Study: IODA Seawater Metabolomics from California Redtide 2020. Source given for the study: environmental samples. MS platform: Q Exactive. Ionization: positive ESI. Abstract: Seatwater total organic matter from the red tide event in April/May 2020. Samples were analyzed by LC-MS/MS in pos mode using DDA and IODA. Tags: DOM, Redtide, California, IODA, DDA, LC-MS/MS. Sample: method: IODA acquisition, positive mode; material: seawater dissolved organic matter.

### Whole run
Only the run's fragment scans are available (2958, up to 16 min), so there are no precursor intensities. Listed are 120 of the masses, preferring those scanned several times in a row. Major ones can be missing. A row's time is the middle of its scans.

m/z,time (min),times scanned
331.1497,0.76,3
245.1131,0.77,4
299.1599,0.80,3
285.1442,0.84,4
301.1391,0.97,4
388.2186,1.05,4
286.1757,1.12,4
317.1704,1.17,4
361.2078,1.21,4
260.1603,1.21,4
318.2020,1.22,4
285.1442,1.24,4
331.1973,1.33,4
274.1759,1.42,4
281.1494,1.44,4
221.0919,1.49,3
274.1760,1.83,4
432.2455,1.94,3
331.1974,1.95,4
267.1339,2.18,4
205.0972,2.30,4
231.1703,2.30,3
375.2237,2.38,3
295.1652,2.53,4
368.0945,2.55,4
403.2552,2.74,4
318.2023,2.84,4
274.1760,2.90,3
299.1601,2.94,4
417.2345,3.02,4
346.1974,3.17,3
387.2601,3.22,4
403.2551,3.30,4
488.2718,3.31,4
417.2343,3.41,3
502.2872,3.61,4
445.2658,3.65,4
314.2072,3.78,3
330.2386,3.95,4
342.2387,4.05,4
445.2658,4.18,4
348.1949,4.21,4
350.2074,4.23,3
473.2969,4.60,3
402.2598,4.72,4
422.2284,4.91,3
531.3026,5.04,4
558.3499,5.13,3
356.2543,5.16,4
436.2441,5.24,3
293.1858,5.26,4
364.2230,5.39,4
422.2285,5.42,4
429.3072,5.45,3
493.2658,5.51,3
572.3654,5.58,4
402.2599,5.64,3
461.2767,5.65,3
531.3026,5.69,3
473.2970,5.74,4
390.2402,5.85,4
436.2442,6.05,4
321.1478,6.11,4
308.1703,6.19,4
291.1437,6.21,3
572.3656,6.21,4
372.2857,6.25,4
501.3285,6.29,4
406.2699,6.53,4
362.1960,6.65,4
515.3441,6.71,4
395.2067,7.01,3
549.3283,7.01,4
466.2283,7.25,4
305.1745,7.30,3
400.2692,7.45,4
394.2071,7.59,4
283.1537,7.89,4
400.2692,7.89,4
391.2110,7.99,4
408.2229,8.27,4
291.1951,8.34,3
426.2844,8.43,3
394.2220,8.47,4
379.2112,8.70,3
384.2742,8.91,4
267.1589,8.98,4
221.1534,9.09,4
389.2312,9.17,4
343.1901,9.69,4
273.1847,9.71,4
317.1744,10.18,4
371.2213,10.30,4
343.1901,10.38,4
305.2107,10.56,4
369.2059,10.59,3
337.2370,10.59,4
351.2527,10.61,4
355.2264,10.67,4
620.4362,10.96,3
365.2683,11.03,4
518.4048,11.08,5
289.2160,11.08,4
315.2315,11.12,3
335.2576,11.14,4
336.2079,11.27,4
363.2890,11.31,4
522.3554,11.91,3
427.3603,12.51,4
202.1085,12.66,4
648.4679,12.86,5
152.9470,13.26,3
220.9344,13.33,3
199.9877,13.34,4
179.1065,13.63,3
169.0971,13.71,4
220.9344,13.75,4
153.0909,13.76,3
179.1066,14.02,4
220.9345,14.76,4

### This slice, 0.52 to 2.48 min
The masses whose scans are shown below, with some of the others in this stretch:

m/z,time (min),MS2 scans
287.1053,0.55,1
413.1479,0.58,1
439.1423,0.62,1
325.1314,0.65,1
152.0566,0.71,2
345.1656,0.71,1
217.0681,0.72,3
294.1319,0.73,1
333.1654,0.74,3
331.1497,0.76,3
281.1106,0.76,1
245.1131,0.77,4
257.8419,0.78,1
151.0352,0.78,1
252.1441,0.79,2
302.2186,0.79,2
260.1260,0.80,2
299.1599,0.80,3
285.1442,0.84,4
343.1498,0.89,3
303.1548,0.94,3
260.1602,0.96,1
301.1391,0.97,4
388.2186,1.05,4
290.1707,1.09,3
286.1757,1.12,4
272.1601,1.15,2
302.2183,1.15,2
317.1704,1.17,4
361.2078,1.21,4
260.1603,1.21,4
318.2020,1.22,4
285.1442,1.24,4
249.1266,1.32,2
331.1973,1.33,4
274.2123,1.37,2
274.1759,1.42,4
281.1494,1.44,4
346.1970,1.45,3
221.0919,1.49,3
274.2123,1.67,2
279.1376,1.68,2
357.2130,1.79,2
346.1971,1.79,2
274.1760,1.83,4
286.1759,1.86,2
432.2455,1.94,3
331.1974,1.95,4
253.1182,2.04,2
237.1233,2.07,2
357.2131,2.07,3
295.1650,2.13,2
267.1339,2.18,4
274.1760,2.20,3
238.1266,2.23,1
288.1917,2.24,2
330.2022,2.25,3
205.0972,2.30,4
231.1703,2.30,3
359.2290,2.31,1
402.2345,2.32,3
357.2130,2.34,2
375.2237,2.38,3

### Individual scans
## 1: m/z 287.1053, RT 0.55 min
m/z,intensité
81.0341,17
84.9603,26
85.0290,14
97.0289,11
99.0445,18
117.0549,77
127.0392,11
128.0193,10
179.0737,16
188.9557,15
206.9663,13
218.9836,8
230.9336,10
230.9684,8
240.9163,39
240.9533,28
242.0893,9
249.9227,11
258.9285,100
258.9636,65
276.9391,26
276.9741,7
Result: Low-mass fragments fit 127.0392 C6H7O3+, 117.0549 C5H9O3+, 99.0445 C5H7O2+, 97.0289 C5H5O2+.

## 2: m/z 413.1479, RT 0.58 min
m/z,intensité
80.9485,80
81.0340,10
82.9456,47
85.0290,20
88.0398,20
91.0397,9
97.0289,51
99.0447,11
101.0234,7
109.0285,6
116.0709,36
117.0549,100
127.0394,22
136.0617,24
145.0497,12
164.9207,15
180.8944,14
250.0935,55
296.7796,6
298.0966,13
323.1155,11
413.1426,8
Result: Low-mass fragments fit 145.0497 C6H9O4+, 136.0617 C5H6N5+, 127.0394 C6H7O3+, 117.0549 C5H9O3+, 116.0709 C5H10NO2+, 109.0285 C6H5O2+, 101.0234 C4H5O3+, 97.0289 C5H5O2+, 88.0398 C3H6NO2+, 85.0290 C4H5O2+, 81.0340 C5H5O+. Often a marker: 136.0617 (protonated adenine); isomers are possible.

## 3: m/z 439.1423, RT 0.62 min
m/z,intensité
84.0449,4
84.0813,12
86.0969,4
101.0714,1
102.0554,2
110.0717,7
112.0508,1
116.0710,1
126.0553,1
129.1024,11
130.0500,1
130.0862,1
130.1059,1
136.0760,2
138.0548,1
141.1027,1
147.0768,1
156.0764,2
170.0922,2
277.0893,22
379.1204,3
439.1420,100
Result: Losses from the precursor: C6H10O5 to 277.0893. Low-mass fragments fit 170.0922 C7H12N3O2+, 156.0764 C6H10N3O2+, 136.0760 C8H10NO+, 130.0862 C6H12NO2+, 129.1024 C6H13N2O+, 116.0710 C5H10NO2+, 112.0508 C4H6N3O+, 110.0717 C5H8N3+, 102.0554 C4H8NO2+, 86.0969 C5H12N+, 84.0813 C5H10N+, 84.0449 C4H6NO+. Often a marker: 110.0717 (histidine immonium), 86.0969 (leucine or isoleucine immonium), 84.0813 (lysine or pipecolate immonium); isomers are possible.

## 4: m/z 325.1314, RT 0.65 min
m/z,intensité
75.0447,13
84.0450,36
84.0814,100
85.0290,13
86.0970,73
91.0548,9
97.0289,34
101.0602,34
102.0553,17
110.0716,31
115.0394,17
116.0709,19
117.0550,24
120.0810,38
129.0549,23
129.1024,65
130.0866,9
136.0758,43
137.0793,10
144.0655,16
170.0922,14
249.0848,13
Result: Low-mass fragments fit 170.0922 C7H12N3O2+, 144.0655 C6H10NO3+, 136.0758 C8H10NO+, 130.0866 C6H12NO2+, 129.1024 C6H13N2O+, 129.0549 C6H9O3+, 120.0810 C8H10N+, 117.0550 C5H9O3+, 116.0709 C5H10NO2+, 115.0394 C5H7O3+, 110.0716 C5H8N3+, 102.0553 C4H8NO2+, 101.0602 C5H9O2+, 97.0289 C5H5O2+, 91.0548 C7H7+, 86.0970 C5H12N+, 85.0290 C4H5O2+, 84.0814 C5H10N+. Often a marker: 136.0758 (tyrosine immonium), 120.0810 (phenylalanine immonium), 110.0716 (histidine immonium); isomers are possible.

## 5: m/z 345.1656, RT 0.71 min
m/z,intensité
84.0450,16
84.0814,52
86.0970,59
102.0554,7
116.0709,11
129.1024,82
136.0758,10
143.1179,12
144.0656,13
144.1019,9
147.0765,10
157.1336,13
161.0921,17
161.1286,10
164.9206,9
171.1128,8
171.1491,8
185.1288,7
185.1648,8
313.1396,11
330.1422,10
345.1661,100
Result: Losses from the precursor: CH4O to 313.1396. Low-mass fragments fit 171.1491 C9H19N2O+, 171.1128 C8H15N2O2+, 161.1286 C7H17N2O2+, 161.0921 C6H13N2O3+, 157.1336 C8H17N2O+, 147.0765 C5H11N2O3+, 144.1019 C7H14NO2+, 144.0656 C6H10NO3+, 143.1179 C7H15N2O+, 136.0758 C8H10NO+, 129.1024 C6H13N2O+, 116.0709 C5H10NO2+, 102.0554 C4H8NO2+, 86.0970 C5H12N+. Often a marker: 86.0970 (leucine or isoleucine immonium); isomers are possible.

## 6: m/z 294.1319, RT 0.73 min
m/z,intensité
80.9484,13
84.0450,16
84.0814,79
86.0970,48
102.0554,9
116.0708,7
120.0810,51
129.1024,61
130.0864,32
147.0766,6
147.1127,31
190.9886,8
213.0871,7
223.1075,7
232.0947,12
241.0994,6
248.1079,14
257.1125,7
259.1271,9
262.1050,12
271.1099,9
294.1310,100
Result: Low-mass fragments fit 147.1127 C6H15N2O2+, 147.0766 C5H11N2O3+, 130.0864 C6H12NO2+, 129.1024 C6H13N2O+, 120.0810 C8H10N+, 116.0708 C5H10NO2+, 102.0554 C4H8NO2+, 86.0970 C5H12N+, 84.0814 C5H10N+, 84.0450 C4H6NO+. Often a marker: 120.0810 (phenylalanine immonium), 86.0970 (leucine or isoleucine immonium), 84.0814 (lysine or pipecolate immonium); isomers are possible.

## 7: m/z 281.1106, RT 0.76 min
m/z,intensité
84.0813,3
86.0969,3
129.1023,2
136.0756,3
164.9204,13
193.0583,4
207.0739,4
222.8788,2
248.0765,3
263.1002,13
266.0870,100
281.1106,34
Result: Tentative composition C11H18N2NaO5+. Estimated probability 0.53.
Ranked candidates for C11H18N2O5 [M+Na]+:
COC1=C(N)CC(O)(CO)CC1=NC=C(O)CO (in silico), p=16%
not listed, p=84%
Peak assignments:
263.1002 C11H16N2NaO4+ (loss of H2O)
266.0870 C10H15N2NaO5+•
281.1106 C11H18N2NaO5+ precursor

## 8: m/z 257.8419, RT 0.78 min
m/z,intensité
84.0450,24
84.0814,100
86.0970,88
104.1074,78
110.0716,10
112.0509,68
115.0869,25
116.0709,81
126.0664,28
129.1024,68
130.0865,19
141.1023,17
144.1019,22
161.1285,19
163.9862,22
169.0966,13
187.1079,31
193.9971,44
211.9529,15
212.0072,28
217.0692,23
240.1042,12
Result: No annotation.

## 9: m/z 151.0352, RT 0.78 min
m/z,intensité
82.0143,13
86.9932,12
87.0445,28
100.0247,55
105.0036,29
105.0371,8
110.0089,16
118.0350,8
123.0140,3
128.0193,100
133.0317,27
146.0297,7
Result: Reads as magnesium adduct ion (MgC5H7N2O2+). This scan alone may not settle the call. Estimated probability 0.77.

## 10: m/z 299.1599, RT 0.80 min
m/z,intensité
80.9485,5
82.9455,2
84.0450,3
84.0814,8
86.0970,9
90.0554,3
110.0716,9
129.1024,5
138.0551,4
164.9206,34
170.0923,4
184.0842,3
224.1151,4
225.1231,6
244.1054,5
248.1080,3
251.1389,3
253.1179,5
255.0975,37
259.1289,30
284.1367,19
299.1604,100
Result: Tentative composition C14H23N2O5+. Another ion of the same compound would help confirm this. Estimated probability 0.70.
Peak assignments:
84.0450 C4H6NO+
84.0814 C5H10N+
86.0970 C5H12N+
90.0554 C3H8NO2+
129.1024 C6H13N2O+
138.0551 C7H8NO2+
224.1151 C11H16N2O3+•
225.1231 C11H17N2O3+ (loss of C3H6O2)
244.1054 C10H16N2O5+•
251.1389 C13H19N2O3+ (loss of CH4O2)
253.1179 C12H17N2O4+ (loss of C2H6O)
255.0975 C11H15N2O5+ (loss of C3H8)
259.1289 C11H19N2O5+ (loss of C3H4)
284.1367 C13H20N2O5+•
299.1604 C14H23N2O5+ precursor

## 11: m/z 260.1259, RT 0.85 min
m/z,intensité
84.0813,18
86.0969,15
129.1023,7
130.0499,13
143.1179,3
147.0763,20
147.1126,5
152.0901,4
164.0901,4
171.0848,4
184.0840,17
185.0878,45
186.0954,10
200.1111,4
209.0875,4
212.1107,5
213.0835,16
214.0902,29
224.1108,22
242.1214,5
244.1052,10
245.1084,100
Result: Low-mass fragments fit 147.0763 C5H11N2O3+, 130.0499 C5H8NO3+, 129.1023 C6H13N2O+, 86.0969 C5H12N+, 84.0813 C5H10N+. Often a marker: 86.0969 (leucine or isoleucine immonium), 84.0813 (lysine or pipecolate immonium); isomers are possible.

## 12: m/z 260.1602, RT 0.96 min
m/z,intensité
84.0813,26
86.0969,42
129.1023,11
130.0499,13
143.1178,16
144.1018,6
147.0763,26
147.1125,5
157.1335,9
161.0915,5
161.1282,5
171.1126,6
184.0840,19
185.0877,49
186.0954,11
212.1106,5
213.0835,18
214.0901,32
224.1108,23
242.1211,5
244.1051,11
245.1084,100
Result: Ion formula C11H22N3O4+; adduct and structure open. This scan alone may not settle the call.

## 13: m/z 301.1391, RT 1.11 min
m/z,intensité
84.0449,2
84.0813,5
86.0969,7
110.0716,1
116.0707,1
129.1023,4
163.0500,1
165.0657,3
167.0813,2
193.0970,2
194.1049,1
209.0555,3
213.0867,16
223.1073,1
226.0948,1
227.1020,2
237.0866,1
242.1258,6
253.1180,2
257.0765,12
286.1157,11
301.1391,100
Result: Ion C13H21N2O6+, likely [M+H]+ of C13H20N2O6; structure open. Estimated probability 0.96. Class: Carboxylic acids and derivatives.
Peak assignments:
84.0449 C4H6NO+
84.0813 C5H10N+
86.0969 C5H12N+
116.0707 C5H10NO2+
129.1023 C6H13N2O+
163.0500 C8H7N2O2+
165.0657 C8H9N2O2+
167.0813 C8H11N2O2+
193.0970 C10H13N2O2+
213.0867 C9H13N2O4+ (loss of C4H8O2)
223.1073 C11H15N2O3+ (loss of C2H6O3)
227.1020 C10H15N2O4+ (loss of C3H6O2)
237.0866 C11H13N2O4+
242.1258 C11H18N2O4+•
253.1180 C12H17N2O4+ (loss of CH4O2)
257.0765 C10H13N2O6+ (loss of C3H8)
286.1157 C12H18N2O6+•
301.1391 C13H21N2O6+ precursor

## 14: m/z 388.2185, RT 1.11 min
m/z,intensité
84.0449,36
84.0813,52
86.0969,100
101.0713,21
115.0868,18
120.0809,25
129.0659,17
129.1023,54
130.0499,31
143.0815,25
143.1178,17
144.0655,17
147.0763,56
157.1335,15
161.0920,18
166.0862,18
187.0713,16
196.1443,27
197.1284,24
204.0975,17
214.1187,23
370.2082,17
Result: Ion C16H30N5O6+, likely [M+H]+ of C16H29N5O6; structure open. Estimated probability 0.82. Class: Polypeptides.
Ranked candidates for C16H29N5O6 [M+H]+:
Gln-Leu-Gln, CC(C)CC(NC(=O)C(N)CCC(N)=O)C(=O)NC(CCC(N)=O)C(=O)O, p=13%
not listed, p=87%
Peak assignments:
84.0449 C4H6NO+
84.0813 C5H10N+
86.0969 C5H12N+
101.0713 C4H9N2O+
115.0868 C5H11N2O+
120.0809 C8H10N+
129.0659 C5H9N2O2+
129.1023 C6H13N2O+
130.0499 C5H8NO3+
143.0815 C6H11N2O2+
143.1178 C7H15N2O+
144.0655 C6H10NO3+
147.0763 C5H11N2O3+
157.1335 C8H17N2O+
161.0920 C6H13N2O3+
166.0862 C9H12NO2+
187.0713 C7H11N2O4+
196.1443 C10H18N3O+
197.1284 C10H17N2O2+
204.0975 C7H14N3O4+
214.1187 C9H16N3O3+
370.2082 C16H28N5O5+ (loss of H2O)

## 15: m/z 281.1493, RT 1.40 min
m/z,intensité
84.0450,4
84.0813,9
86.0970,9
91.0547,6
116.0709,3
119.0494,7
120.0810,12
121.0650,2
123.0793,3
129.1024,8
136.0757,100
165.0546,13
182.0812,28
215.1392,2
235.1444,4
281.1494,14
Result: Ion C14H21N2O4+, likely [M+H]+ of C14H20N2O4; structure open. Estimated probability 0.98. Class: Carboxylic acids and derivatives.
Ranked candidates for C14H20N2O4 [M+H]+:
Val-Tyr, CC(C)C(N)C(=O)NC(Cc1ccc(O)cc1)C(=O)O, p=13%
2-(5-aminopentanoylamino)-3-(4-hydroxyphenyl)propanoic acid, NCCCCC(=O)NC(Cc1ccc(O)cc1)C(=O)O, p=9%
Tyrosyl-Valine, CC(C)C(NC(=O)C(N)Cc1ccc(O)cc1)C(=O)O, p=6%
not listed, p=72%
Peak assignments:
84.0813 C5H10N+
86.0970 C5H12N+
91.0547 C7H7+
119.0494 C8H7O+
120.0810 C8H10N+
129.1024 C6H13N2O+
136.0757 C8H10NO+
165.0546 C9H9O3+
182.0812 C9H12NO3+ (loss of C5H9NO)
235.1444 C13H19N2O2+ (loss of CH2O2)
281.1494 C14H21N2O4+ precursor

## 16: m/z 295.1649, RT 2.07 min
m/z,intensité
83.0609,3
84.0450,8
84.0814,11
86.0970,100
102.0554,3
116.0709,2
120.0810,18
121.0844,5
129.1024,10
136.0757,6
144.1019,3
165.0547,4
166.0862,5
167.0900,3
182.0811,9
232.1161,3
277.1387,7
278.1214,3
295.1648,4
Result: Tentatively H-Leu-Tyr-OH, CC(C)CC(N)C(=O)NC(Cc1ccc(O)cc1)C(=O)O or a related isomer (C15H22N2O4, [M+H]+). Estimated probability 0.54. Class: Carboxylic acids and derivatives.
Peak assignments:
84.0450 C4H6NO+
84.0814 C5H10N+
86.0970 C5H12N+
120.0810 C8H10N+
129.1024 C6H13N2O+
136.0757 C8H10NO+
165.0547 C9H9O3+
166.0862 C9H12NO2+
182.0811 C9H12NO3+
295.1648 C15H23N2O4+ precursor

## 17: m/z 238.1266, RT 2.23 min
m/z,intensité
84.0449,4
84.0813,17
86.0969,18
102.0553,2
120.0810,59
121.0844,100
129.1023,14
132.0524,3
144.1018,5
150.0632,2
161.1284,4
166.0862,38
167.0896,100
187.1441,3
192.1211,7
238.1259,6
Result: Ion formula C12H17N2O3+; adduct and structure open. What was isolated is the M+1 isotope of that ion.

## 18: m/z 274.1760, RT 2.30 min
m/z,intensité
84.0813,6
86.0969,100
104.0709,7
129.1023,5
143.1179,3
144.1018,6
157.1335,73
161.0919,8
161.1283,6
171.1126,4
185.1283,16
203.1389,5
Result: Ion C12H24N3O4+, likely [M+H]+ of C12H23N3O4; structure open. Estimated probability 0.98. Class: Polypeptides.
Ranked candidates for C12H23N3O4 [M+H]+:
Leu-Ala-Ala, CC(C)CC(N)C(=O)NC(C)C(=O)NC(C)C(=O)O, p=16%
Ile-Ala-Ala, CCC(C)C(N)C(=O)NC(C)C(=O)NC(C)C(=O)O, p=15%
not listed, p=69%
Peak assignments:
84.0813 C5H10N+
86.0969 C5H12N+
104.0709 C4H10NO2+
129.1023 C6H13N2O+
144.1018 C7H14NO2+
157.1335 C8H17N2O+
161.0919 C6H13N2O3+
161.1283 C7H17N2O2+
171.1126 C8H15N2O2+
185.1283 C9H17N2O2+ (loss of C3H7NO2)
203.1389 C9H19N2O3+ (loss of C3H5NO)

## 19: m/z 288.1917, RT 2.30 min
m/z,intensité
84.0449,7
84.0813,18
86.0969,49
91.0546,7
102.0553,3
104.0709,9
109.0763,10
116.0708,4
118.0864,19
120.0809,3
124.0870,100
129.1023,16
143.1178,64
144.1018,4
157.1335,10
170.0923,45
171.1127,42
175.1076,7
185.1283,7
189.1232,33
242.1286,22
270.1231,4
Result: Ion C13H26N3O4+, likely [M+H]+ of C13H25N3O4; structure open. Estimated probability 0.99.
Peak assignments:
84.0449 C4H6NO+
84.0813 C5H10N+
86.0969 C5H12N+
91.0546 C7H7+
104.0709 C4H10NO2+
109.0763 C6H9N2+
116.0708 C5H10NO2+
118.0864 C5H12NO2+
124.0870 C6H10N3+
129.1023 C6H13N2O+
143.1178 C7H15N2O+
157.1335 C8H17N2O+
170.0923 C7H12N3O2+
171.1127 C8H15N2O2+
175.1076 C7H15N2O3+
185.1283 C9H17N2O2+
189.1232 C8H17N2O3+ (loss of C5H9NO)

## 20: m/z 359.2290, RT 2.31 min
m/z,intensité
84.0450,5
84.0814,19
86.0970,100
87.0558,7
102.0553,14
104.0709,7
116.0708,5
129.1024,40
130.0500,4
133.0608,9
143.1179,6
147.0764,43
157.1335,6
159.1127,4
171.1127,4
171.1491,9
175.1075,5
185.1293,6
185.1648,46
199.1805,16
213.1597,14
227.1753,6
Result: Ion C16H31N4O5+, likely [M+H]+ of C16H30N4O5; structure open. Estimated probability 0.93. Class: Polypeptides.
Peak assignments:
84.0450 C4H6NO+
84.0814 C5H10N+
86.0970 C5H12N+
87.0558 C3H7N2O+
102.0553 C4H8NO2+
104.0709 C4H10NO2+
116.0708 C5H10NO2+
129.1024 C6H13N2O+
133.0608 C4H9N2O3+
143.1179 C7H15N2O+
147.0764 C5H11N2O3+
157.1335 C8H17N2O+
159.1127 C7H15N2O2+
171.1127 C8H15N2O2+
171.1491 C9H19N2O+
175.1075 C7H15N2O3+
185.1293 C9H17N2O2+
185.1648 C10H21N2O+
199.1805 C11H23N2O+
213.1597 C11H21N2O2+
227.1753 C12H23N2O2+

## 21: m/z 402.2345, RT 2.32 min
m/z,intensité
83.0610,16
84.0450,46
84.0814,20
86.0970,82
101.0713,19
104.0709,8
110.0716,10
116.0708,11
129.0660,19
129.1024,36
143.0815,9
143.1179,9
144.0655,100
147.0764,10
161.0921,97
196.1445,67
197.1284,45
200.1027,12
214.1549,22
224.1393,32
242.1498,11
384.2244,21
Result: Level 3: related to the [M+H]+ ion of glutaminylleucyllysine, CC(C)CC(NC(=O)C(N)CCC(N)=O)C(=O)NC(CCCCN)C(=O)O, with +O -H2 (+13.9793 Da). Formula C17H31N5O6, [M+H]+. The scaffold is a hypothesis.
Peak assignments:
83.0610 C4H7N2+
84.0450 C4H6NO+
84.0814 C5H10N+
86.0970 C5H12N+
101.0713 C4H9N2O+
110.0716 C5H8N3+
116.0708 C5H10NO2+
129.0660 C5H9N2O2+
129.1024 C6H13N2O+
143.0815 C6H11N2O2+
144.0655 C6H10NO3+
147.0764 C5H11N2O3+
161.0921 C6H13N2O3+
196.1445 C10H18N3O+
197.1284 C10H17N2O2+
214.1549 C10H20N3O2+
224.1393 C11H18N3O2+
242.1498 C11H20N3O3+
384.2244 C17H30N5O5+ (loss of H2O)

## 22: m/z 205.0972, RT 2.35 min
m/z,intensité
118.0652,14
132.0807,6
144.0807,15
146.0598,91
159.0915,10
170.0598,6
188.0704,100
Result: Putatively Tryptophan (C11H12N2O2, [M+H]+): c1ccc2c(CC(N)C(=O)O)c[nH]c2c1 Could also be O=C(O)CNCc1c[nH]c2ccccc12. (Indoles and derivatives).
Peak assignments:
118.0652 C8H8N+ (loss of C3H5NO2)
132.0807 C9H10N+ (loss of C2H3NO2)
144.0807 C10H10N+ (loss of CH3NO2)
146.0598 C9H8NO+ (loss of C2H5NO)
159.0915 C10H11N2+ (loss of CH2O2)
170.0598 C11H8NO+ (loss of H2O + NH3)
188.0704 C11H10NO2+ (loss of NH3)

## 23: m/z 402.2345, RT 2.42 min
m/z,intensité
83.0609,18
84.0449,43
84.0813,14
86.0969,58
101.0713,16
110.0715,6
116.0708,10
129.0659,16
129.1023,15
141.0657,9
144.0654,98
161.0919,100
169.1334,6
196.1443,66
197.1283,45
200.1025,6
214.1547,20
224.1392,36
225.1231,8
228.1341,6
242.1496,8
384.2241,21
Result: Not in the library, but it fragments like glutaminylleucyllysine (CC(C)CC(NC(=O)C(N)CCC(N)=O)C(=O)NC(CCCCN)C(=O)O) offset by +13.9793 = +O -H2. Likely C17H31N5O6, observed as [M+H]+. Treat the relationship as a lead only.
Peak assignments:
83.0609 C4H7N2+
84.0449 C4H6NO+
84.0813 C5H10N+
86.0969 C5H12N+
101.0713 C4H9N2O+
110.0715 C5H8N3+
116.0708 C5H10NO2+
129.0659 C5H9N2O2+
129.1023 C6H13N2O+
141.0657 C6H9N2O2+
144.0654 C6H10NO3+
161.0919 C6H13N2O3+
169.1334 C9H17N2O+
196.1443 C10H18N3O+
197.1283 C10H17N2O2+
214.1547 C10H20N3O2+
224.1392 C11H18N3O2+
225.1231 C11H17N2O3+
228.1341 C10H18N3O3+
242.1496 C11H20N3O3+
384.2241 C17H30N5O5+ (loss of H2O)

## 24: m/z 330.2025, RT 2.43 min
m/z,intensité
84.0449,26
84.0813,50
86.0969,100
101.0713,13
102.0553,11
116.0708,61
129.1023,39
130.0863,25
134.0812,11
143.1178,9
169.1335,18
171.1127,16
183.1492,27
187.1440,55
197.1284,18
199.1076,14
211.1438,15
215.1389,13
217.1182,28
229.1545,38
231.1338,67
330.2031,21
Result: Ion C15H28N3O5+, likely [M+H]+ of C15H27N3O5; structure open. Estimated probability 0.99.
Peak assignments:
84.0449 C4H6NO+
84.0813 C5H10N+
86.0969 C5H12N+
101.0713 C4H9N2O+
102.0553 C4H8NO2+
116.0708 C5H10NO2+
129.1023 C6H13N2O+
130.0863 C6H12NO2+
134.0812 C5H12NO3+
143.1178 C7H15N2O+
169.1335 C9H17N2O+
171.1127 C8H15N2O2+
183.1492 C10H19N2O+
187.1440 C9H19N2O2+
197.1284 C10H17N2O2+
199.1076 C9H15N2O3+
211.1438 C11H19N2O2+
215.1389 C10H19N2O3+
217.1182 C9H17N2O4+
229.1545 C11H21N2O3+
231.1338 C10H19N2O4+ (loss of C5H9NO)
330.2031 C15H28N3O5+ precursor

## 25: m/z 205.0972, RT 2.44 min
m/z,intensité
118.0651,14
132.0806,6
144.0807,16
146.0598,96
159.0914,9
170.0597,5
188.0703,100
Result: [M+H]+, C11H12N2O2, NC(Cc1c[nH]c2ccccc12)C(=O)O, Tryptophan [level 2] Alternative with the same formula: O=C(O)CNCc1c[nH]c2ccccc12. Compound class: Organoheterocyclic compounds / Indoles and derivatives.
Peak assignments:
118.0651 C8H8N+ (loss of C3H5NO2)
132.0806 C9H10N+ (loss of C2H3NO2)
144.0807 C10H10N+ (loss of CH3NO2)
146.0598 C9H8NO+ (loss of C2H5NO)
159.0914 C10H11N2+ (loss of CH2O2)
170.0597 C11H8NO+ (loss of H2O + NH3)
188.0703 C11H10NO2+ (loss of NH3)

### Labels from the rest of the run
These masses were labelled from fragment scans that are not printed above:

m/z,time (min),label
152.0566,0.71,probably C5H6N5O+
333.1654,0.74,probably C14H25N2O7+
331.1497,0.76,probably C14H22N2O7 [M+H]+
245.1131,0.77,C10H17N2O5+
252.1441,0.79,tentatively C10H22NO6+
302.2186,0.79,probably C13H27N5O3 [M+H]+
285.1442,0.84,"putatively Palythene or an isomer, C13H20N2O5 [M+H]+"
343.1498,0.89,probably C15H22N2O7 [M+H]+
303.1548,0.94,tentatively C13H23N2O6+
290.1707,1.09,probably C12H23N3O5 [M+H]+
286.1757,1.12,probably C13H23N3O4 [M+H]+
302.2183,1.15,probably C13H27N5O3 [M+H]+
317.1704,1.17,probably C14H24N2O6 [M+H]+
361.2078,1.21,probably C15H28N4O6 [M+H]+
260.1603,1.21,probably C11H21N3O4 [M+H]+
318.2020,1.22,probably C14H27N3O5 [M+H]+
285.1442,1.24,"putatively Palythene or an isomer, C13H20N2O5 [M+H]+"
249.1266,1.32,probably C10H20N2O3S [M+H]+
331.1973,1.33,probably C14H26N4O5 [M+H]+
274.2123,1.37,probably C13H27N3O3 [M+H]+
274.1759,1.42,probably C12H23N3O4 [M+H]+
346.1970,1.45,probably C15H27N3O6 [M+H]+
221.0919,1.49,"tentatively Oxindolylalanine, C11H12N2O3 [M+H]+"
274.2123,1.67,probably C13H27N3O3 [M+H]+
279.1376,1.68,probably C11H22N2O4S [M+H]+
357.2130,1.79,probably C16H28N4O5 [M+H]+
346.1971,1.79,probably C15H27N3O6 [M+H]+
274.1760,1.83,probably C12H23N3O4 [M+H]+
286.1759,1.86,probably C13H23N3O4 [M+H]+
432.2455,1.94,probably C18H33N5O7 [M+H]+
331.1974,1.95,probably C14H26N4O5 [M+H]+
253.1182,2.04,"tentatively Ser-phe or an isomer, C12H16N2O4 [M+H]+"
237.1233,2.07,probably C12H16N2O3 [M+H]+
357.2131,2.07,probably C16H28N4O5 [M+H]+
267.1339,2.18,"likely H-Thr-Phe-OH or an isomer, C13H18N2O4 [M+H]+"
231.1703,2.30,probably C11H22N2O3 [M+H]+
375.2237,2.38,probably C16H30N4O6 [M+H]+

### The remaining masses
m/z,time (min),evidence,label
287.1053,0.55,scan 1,not assigned
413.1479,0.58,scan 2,not assigned
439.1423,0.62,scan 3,not assigned
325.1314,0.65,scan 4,not assigned
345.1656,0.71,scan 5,not assigned
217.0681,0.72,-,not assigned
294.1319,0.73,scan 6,not assigned
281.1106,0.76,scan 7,tentatively C11H18N2NaO5+
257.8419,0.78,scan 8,not assigned
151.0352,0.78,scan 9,probably a magnesium adduct ion
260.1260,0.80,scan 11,not assigned
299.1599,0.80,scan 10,tentatively C14H23N2O5+
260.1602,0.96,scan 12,probably C11H22N3O4+
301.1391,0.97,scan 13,probably C13H20N2O6 [M+H]+
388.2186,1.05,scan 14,probably C16H29N5O6 [M+H]+
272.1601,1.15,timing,probably [M+H-H2O]+ of the molecule that gives 290.1707 (C12H23N3O5)
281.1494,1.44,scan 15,probably C14H20N2O4 [M+H]+
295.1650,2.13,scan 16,"tentatively H-Leu-Tyr-OH or an isomer, C15H22N2O4 [M+H]+"
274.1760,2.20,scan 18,probably C12H23N3O4 [M+H]+
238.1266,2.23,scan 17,perhaps an isotope peak of C12H17N2O3+
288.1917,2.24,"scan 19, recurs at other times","probably C13H25N3O4 [M+H]+ (perhaps background, or a peak's tail)"
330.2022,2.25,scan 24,probably C15H27N3O5 [M+H]+
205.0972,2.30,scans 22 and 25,"putatively Tryptophan or an isomer, C11H12N2O2 [M+H]+"
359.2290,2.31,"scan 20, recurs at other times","probably C16H30N4O5 [M+H]+ (perhaps background, or a peak's tail)"
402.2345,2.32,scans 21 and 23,probably C17H31N5O6 [M+H]+
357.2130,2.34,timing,probably [M+H-H2O]+ of the molecule that gives 375.2237 (C16H30N4O6)

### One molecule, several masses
- At 1.09 min, 2 masses probably come from one molecule, C12H23N3O5: 290.1707 [M+H]+ and 272.1601 [M+H-H2O]+.
- At 2.38 min, 2 masses probably come from one molecule, C16H30N4O6: 375.2237 [M+H]+ and 357.2130 [M+H-H2O]+.